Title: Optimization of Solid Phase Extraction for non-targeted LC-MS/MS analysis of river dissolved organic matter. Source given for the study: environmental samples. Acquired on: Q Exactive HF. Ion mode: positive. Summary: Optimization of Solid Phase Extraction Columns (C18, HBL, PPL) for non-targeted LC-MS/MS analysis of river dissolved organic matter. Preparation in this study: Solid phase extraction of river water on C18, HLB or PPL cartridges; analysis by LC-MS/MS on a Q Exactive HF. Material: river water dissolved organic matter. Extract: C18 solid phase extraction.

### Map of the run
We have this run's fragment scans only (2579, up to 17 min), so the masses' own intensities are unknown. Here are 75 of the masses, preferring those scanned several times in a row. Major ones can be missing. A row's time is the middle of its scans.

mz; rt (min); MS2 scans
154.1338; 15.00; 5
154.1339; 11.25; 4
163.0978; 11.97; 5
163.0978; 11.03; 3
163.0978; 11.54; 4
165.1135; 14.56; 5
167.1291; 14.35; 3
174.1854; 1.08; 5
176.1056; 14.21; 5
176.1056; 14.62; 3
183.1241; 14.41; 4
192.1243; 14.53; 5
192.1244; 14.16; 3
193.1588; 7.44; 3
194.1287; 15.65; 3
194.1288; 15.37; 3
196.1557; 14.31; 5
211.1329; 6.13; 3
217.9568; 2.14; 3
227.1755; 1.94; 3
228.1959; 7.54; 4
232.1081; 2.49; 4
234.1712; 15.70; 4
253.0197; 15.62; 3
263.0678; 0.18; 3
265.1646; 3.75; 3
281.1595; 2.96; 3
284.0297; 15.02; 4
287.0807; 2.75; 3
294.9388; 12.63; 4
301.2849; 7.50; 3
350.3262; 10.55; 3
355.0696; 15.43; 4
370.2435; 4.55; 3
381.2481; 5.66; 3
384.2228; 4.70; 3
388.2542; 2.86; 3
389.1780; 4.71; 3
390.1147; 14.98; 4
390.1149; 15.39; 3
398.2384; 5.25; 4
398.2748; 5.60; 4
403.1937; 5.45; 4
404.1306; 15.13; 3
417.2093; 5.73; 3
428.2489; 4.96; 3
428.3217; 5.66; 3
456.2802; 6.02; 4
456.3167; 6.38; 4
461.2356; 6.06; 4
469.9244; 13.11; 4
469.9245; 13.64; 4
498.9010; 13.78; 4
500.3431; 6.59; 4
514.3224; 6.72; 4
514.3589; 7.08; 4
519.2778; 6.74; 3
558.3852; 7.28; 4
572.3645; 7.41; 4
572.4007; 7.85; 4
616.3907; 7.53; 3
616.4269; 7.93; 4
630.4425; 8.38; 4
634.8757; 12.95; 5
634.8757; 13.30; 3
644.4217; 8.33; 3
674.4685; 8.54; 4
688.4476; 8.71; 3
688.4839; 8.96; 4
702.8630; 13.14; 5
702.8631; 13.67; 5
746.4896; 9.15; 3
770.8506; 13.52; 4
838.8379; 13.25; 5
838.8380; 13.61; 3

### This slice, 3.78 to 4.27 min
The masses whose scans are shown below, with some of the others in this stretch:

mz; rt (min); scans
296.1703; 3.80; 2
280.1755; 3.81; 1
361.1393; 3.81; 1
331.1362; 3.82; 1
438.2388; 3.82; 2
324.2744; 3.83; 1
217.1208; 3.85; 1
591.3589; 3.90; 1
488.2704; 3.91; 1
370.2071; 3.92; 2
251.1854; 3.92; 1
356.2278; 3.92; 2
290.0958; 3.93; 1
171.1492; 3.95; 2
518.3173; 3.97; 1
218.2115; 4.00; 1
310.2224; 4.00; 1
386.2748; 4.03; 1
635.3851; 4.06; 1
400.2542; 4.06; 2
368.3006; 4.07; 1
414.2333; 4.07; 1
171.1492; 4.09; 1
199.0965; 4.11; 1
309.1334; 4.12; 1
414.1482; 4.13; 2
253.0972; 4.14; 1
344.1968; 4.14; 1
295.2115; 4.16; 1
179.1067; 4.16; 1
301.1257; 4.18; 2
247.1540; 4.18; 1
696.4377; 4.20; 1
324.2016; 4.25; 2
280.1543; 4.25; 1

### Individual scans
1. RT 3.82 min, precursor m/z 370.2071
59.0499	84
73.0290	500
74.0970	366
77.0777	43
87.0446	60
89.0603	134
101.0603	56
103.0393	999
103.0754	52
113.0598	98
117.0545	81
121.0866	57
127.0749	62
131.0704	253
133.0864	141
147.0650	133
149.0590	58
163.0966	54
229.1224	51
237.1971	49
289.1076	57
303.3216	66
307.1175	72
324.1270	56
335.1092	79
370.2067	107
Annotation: Best ion formula, uncertain: C15H32NO9+. This spectrum alone may not be enough to confirm it. Estimated probability 0.65.
Peak assignments: 59.0499 = C3H7O+; 73.0290 = C3H5O2+; 74.0970 = C4H12N+; 87.0446 = C4H7O2+; 89.0603 = C4H9O2+; 101.0603 = C5H9O2+; 103.0393 = C4H7O3+; 103.0754 = C5H11O2+; 113.0598 = C6H9O2+; 117.0545 = C5H9O3+; 121.0866 = C5H13O3+; 127.0749 = C7H11O2+; 131.0704 = C6H11O3+; 133.0864 = C6H13O3+; 147.0650 = C6H11O4+; 149.0590 = C9H9O2+; 163.0966 = C7H15O4+; 370.2067 = C15H32NO9+ precursor
Ranked candidates for C15H31NO9 [M+H]+: NC(=O)OCCOCCOCCOCCOCCOCCOCCO (in silico) (11%); none of these (89%)

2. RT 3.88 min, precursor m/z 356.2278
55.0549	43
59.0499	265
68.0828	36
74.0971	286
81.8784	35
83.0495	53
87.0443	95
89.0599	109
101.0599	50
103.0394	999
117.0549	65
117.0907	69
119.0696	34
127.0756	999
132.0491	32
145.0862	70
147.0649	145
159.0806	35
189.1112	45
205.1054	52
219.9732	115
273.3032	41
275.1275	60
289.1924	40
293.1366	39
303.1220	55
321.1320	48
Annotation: Best ion formula, uncertain: C15H34NO8+. Estimated probability 0.85.
Peak assignments: 55.0549 = C4H7+; 59.0499 = C3H7O+; 83.0495 = C5H7O+; 87.0443 = C4H7O2+; 89.0599 = C4H9O2+; 101.0599 = C5H9O2+; 103.0394 = C4H7O3+; 117.0549 = C5H9O3+; 117.0907 = C6H13O2+; 127.0756 = C7H11O2+; 145.0862 = C7H13O3+; 147.0649 = C6H11O4+

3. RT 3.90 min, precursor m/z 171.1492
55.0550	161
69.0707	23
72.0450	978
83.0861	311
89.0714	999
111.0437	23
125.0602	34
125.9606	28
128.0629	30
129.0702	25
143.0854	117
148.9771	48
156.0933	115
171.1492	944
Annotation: Likely formula C9H18N2O ([M+H]+, ion C9H19N2O+). Estimated probability 0.89.
Peak assignments: 55.0550 = C4H7+ loss of C5H12N2O; 72.0450 = C3H6NO+ loss of C6H13N; 83.0861 = C6H11+ loss of C3H8N2O; 89.0714 = C3H9N2O+ loss of C6H10; 171.1492 = C9H19N2O+ precursor
Ranked candidates for C9H18N2O [M+H]+: 3-Cyclohexyl-1,1-dimethylurea, CN(C)C(=O)NC1CCCCC1 (23%); none of these (77%)

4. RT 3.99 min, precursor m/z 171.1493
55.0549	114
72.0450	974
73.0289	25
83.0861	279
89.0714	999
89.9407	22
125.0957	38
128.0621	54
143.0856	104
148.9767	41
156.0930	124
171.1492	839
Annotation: Likely formula C9H18N2O ([M+H]+, ion C9H19N2O+). Estimated probability 0.89.
Peak assignments: 55.0549 = C4H7+ loss of C5H12N2O; 72.0450 = C3H6NO+ loss of C6H13N; 83.0861 = C6H11+ loss of C3H8N2O; 89.0714 = C3H9N2O+ loss of C6H10; 171.1492 = C9H19N2O+ precursor
Ranked candidates for C9H18N2O [M+H]+: 3-Cyclohexyl-1,1-dimethylurea, CN(C)C(=O)NC1CCCCC1 (23%); none of these (77%)

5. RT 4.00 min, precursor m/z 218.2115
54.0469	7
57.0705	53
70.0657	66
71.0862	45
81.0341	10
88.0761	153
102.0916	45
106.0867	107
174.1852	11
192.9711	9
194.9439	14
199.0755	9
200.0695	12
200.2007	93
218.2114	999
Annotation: Likely formula C12H27NO2 ([M+H]+, ion C12H28NO2+). Estimated probability 0.90. Class: Organonitrogen compounds.
Peak assignments: 57.0705 = C4H9+ loss of C8H19NO2; 70.0657 = C4H8N+; 71.0862 = C5H11+ loss of C7H17NO2; 88.0761 = C4H10NO+ loss of C8H18O; 102.0916 = C5H12NO+ loss of C7H16O; 106.0867 = C4H12NO2+ loss of C8H16; 174.1852 = C10H24NO+ loss of C2H4O; 200.2007 = C12H26NO+ loss of H2O; 218.2114 = C12H28NO2+ precursor

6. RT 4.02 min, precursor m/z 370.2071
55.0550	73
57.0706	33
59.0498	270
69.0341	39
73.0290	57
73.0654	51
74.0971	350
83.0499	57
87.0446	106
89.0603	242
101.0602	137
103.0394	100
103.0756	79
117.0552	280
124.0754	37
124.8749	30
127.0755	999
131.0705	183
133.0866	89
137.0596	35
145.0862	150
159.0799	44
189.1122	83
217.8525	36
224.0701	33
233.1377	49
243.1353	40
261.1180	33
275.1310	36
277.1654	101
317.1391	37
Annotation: Best ion formula, uncertain: C15H32NO9+. Estimated probability 0.51.
Peak assignments: 55.0550 = C4H7+; 59.0498 = C3H7O+; 73.0290 = C3H5O2+; 73.0654 = C4H9O+; 83.0499 = C5H7O+; 87.0446 = C4H7O2+; 89.0603 = C4H9O2+; 101.0602 = C5H9O2+; 103.0394 = C4H7O3+; 103.0756 = C5H11O2+; 117.0552 = C5H9O3+; 127.0755 = C7H11O2+; 131.0705 = C6H11O3+; 133.0866 = C6H13O3+; 145.0862 = C7H13O3+; 159.0799 = C11H11O+; 189.1122 = C9H17O4+ loss of C6H15NO5; 233.1377 = C11H21O5+ loss of C4H11NO4; 277.1654 = C13H25O6+ loss of C2H7NO3

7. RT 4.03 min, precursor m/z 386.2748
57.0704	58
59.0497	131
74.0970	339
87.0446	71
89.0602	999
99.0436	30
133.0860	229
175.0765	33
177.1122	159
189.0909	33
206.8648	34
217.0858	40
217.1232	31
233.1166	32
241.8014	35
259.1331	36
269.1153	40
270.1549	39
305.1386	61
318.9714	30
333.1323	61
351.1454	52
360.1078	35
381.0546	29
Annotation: Best ion formula, uncertain: C17H40NO8+. Estimated probability 0.53.
Peak assignments: 57.0704 = C4H9+; 59.0497 = C3H7O+; 87.0446 = C4H7O2+; 89.0602 = C4H9O2+; 133.0860 = C6H13O3+; 177.1122 = C8H17O4+

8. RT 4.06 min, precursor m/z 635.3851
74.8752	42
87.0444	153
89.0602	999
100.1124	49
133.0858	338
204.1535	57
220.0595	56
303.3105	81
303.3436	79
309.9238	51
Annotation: [M+H]+ of C28H58O15, probably HO-PEG14-OH, OCCOCCOCCOCCOCCOCCOCCOCCOCCOCCOCCOCCOCCOCCO. Estimated probability 0.80. Class: Organooxygen compounds.
Peak assignments: 87.0444 = C4H7O2+; 89.0602 = C4H9O2+ (piece *CCOCCO); 133.0858 = C6H13O3+ (piece *CCOCCOCCO)
Ranked candidates for C28H58O15 [M+H]+: HO-PEG14-OH, OCCOCCOCCOCCOCCOCCOCCOCCOCCOCCOCCOCCOCCOCCO (80%); none of these (20%)

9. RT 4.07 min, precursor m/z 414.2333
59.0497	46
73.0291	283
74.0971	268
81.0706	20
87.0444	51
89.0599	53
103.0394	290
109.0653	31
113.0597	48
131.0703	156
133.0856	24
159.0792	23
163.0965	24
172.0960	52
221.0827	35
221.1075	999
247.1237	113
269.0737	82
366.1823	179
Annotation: Fragments with one fitting formula: 131.0703 C6H11O3+, 103.0394 C4H7O3+, 89.0599 C4H9O2+, 87.0444 C4H7O2+.

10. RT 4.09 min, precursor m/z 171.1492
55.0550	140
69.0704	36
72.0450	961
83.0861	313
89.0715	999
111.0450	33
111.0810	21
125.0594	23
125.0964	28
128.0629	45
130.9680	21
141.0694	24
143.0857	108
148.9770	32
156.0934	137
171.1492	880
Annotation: Likely formula C9H18N2O ([M+H]+, ion C9H19N2O+). Estimated probability 0.89.
Peak assignments: 55.0550 = C4H7+ loss of C5H12N2O; 72.0450 = C3H6NO+ loss of C6H13N; 83.0861 = C6H11+ loss of C3H8N2O; 89.0715 = C3H9N2O+ loss of C6H10; 171.1492 = C9H19N2O+ precursor
Ranked candidates for C9H18N2O [M+H]+: 3-Cyclohexyl-1,1-dimethylurea, CN(C)C(=O)NC1CCCCC1 (23%); none of these (77%)

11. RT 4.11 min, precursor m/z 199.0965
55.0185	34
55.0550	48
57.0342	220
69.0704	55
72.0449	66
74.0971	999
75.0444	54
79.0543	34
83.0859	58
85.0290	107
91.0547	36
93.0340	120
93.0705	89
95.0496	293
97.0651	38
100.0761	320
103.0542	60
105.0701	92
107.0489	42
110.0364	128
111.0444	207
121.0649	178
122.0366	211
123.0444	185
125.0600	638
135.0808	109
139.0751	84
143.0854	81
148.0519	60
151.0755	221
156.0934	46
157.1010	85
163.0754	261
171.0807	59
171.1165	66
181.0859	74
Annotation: Ion formula C10H15O4+; adduct and structure open. Estimated probability 1.00.
Peak assignments: 55.0550 = C4H7+ loss of C6H8O4; 57.0342 = C3H5O+ loss of C7H10O3; 69.0704 = C5H9+ loss of C5H6O4; 75.0444 = C3H7O2+ loss of C7H8O2; 83.0859 = C6H11+ loss of C4H4O4; 85.0290 = C4H5O2+ loss of C6H10O2; 93.0340 = C6H5O+ loss of C4H10O3; 93.0705 = C7H9+ loss of C3H6O4; 95.0496 = C6H7O+ loss of C4H8O3; 103.0542 = C8H7+; 105.0701 = C8H9+ loss of C2H6O4; 107.0489 = C7H7O+ loss of C3H8O3; 110.0364 = C6H6O2+•; 111.0444 = C6H7O2+ loss of C4H8O2; 121.0649 = C8H9O+ loss of C2H6O3; 122.0366 = C7H6O2+•; 123.0444 = C7H7O2+ loss of C3H8O2; 125.0600 = C7H9O2+ loss of C3H6O2; 135.0808 = C9H11O+ loss of CH2O2 + H2O; 139.0751 = C8H11O2+ loss of C2H4O2; 151.0755 = C9H11O2+ loss of CH4O2; 163.0754 = C10H11O2+ loss of 2 H2O; 181.0859 = C10H13O3+ loss of H2O

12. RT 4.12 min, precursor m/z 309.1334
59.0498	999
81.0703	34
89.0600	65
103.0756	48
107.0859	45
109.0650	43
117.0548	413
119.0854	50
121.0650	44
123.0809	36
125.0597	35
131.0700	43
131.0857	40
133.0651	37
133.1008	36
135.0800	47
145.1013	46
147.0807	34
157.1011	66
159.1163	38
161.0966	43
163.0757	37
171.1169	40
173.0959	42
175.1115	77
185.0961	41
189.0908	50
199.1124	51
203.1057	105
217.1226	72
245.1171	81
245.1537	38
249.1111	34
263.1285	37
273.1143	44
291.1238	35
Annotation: Likely formula C16H20O6 ([M+H]+, ion C16H21O6+). Estimated probability 0.85.
Peak assignments: 59.0498 = C3H7O+; 89.0600 = C4H9O2+; 103.0756 = C5H11O2+; 107.0859 = C8H11+; 109.0650 = C7H9O+; 117.0548 = C5H9O3+ loss of C11H12O3; 119.0854 = C9H11+ loss of C7H10O6; 121.0650 = C8H9O+ loss of C8H12O5; 131.0700 = C6H11O3+ loss of C10H10O3; 131.0857 = C10H11+ loss of C6H10O6; 135.0800 = C9H11O+ loss of C7H10O5; 145.1013 = C11H13+ loss of C5H8O6; 157.1011 = C12H13+ loss of C4H8O6; 161.0966 = C11H13O+ loss of C5H8O5; 173.0959 = C12H13O+ loss of C4H8O5; 175.1115 = C12H15O+ loss of C4H6O5; 185.0961 = C13H13O+ loss of C3H8O5; 189.0908 = C12H13O2+ loss of C4H8O4; 199.1124 = C14H15O+ loss of C2H6O5; 217.1226 = C14H17O2+ loss of C2H4O4; 245.1171 = C15H17O3+ loss of CH2O2 + H2O

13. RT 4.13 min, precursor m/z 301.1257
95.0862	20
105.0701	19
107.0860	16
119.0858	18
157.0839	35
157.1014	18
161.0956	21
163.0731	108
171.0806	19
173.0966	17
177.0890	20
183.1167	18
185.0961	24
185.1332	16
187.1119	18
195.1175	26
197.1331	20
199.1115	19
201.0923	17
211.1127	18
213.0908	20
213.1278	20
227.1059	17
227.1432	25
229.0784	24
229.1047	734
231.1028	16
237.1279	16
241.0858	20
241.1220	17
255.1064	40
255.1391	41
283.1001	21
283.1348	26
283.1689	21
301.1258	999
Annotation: Best ion formula, uncertain: C12H22NaO7+. Estimated probability 0.63.
Peak assignments: 157.0839 = C6H14NaO3+ loss of C6H8O4; 163.0731 = C8H12NaO2+ loss of C4H10O5; 229.1047 = C9H18NaO5+ loss of C3H4O2; 301.1258 = C12H22NaO7+ precursor

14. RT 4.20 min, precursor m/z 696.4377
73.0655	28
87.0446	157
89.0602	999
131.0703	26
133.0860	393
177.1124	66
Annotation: [M+NH4]+ of C30H62O16, probably HO-PEG15-OH, OCCOCCOCCOCCOCCOCCOCCOCCOCCOCCOCCOCCOCCOCCOCCO. Estimated probability 0.89.
Peak assignments: 87.0446 = C4H7O2+; 89.0602 = C4H9O2+ (piece *CCOCCO); 133.0860 = C6H13O3+ (piece *CCOCCOCCO); 177.1124 = C8H17O4+ (piece *CCOCCOCCOCCO)
Ranked candidates for C30H62O16 [M+NH4]+: HO-PEG15-OH, OCCOCCOCCOCCOCCOCCOCCOCCOCCOCCOCCOCCOCCOCCOCCO (89%); none of these (11%)

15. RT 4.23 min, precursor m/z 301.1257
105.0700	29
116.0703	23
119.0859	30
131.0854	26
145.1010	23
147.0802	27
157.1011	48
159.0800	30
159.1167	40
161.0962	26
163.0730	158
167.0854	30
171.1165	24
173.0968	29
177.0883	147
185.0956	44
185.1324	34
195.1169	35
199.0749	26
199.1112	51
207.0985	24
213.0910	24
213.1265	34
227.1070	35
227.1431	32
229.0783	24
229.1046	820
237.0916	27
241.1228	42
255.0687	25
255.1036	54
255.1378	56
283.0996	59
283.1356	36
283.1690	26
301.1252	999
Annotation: Likely formula C12H22O7 ([M+Na]+, ion C12H22NaO7+). Another ion of the same compound would help confirm this. Estimated probability 0.72.
Peak assignments: 157.1011 = C12H13+; 159.1167 = C12H15+; 163.0730 = C8H12NaO2+ loss of C4H10O5; 177.0883 = C9H14NaO2+ loss of C3H8O5; 229.1046 = C9H18NaO5+ loss of C3H4O2; 301.1252 = C12H22NaO7+ precursor

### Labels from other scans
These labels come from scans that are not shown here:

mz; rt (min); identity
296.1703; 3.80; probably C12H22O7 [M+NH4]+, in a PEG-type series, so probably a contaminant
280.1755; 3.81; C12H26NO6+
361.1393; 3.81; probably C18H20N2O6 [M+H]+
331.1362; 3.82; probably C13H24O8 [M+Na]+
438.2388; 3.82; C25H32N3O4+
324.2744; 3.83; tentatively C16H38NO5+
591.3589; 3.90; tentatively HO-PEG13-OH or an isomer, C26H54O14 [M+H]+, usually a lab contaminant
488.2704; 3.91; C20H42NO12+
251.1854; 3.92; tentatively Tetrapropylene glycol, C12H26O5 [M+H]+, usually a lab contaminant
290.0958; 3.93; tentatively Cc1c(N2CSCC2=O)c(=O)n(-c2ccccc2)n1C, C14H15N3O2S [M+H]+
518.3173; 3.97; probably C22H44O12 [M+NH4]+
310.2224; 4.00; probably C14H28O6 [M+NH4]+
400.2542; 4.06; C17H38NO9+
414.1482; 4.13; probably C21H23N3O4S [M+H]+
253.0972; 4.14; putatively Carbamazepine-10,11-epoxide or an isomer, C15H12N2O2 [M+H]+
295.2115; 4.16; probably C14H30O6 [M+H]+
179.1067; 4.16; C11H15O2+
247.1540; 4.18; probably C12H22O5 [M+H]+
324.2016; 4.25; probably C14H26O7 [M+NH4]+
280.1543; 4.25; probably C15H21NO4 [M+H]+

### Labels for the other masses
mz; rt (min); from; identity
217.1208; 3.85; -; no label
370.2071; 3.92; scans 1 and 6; tentatively C15H32NO9+, in a PEG-type series, so probably a contaminant
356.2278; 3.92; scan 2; tentatively C15H34NO8+
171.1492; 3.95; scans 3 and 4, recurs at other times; probably C9H18N2O [M+H]+ (perhaps background, or a peak's tail)
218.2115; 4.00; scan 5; probably C12H27NO2 [M+H]+
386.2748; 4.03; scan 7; tentatively C17H40NO8+
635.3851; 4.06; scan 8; likely HO-PEG14-OH, C28H58O15 [M+H]+, usually a lab contaminant
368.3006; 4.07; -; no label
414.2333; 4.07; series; likely a PEG-type polymer or detergent, in a series 44.026 Da apart in neutral mass
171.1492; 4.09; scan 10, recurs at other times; probably C9H18N2O [M+H]+ (perhaps background, or a peak's tail)
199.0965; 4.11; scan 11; C10H15O4+
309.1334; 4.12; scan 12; probably C16H20O6 [M+H]+
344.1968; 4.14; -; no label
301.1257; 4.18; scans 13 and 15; probably C12H22O7 [M+Na]+
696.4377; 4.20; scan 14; likely HO-PEG15-OH, C30H62O16 [M+NH4]+, usually a lab contaminant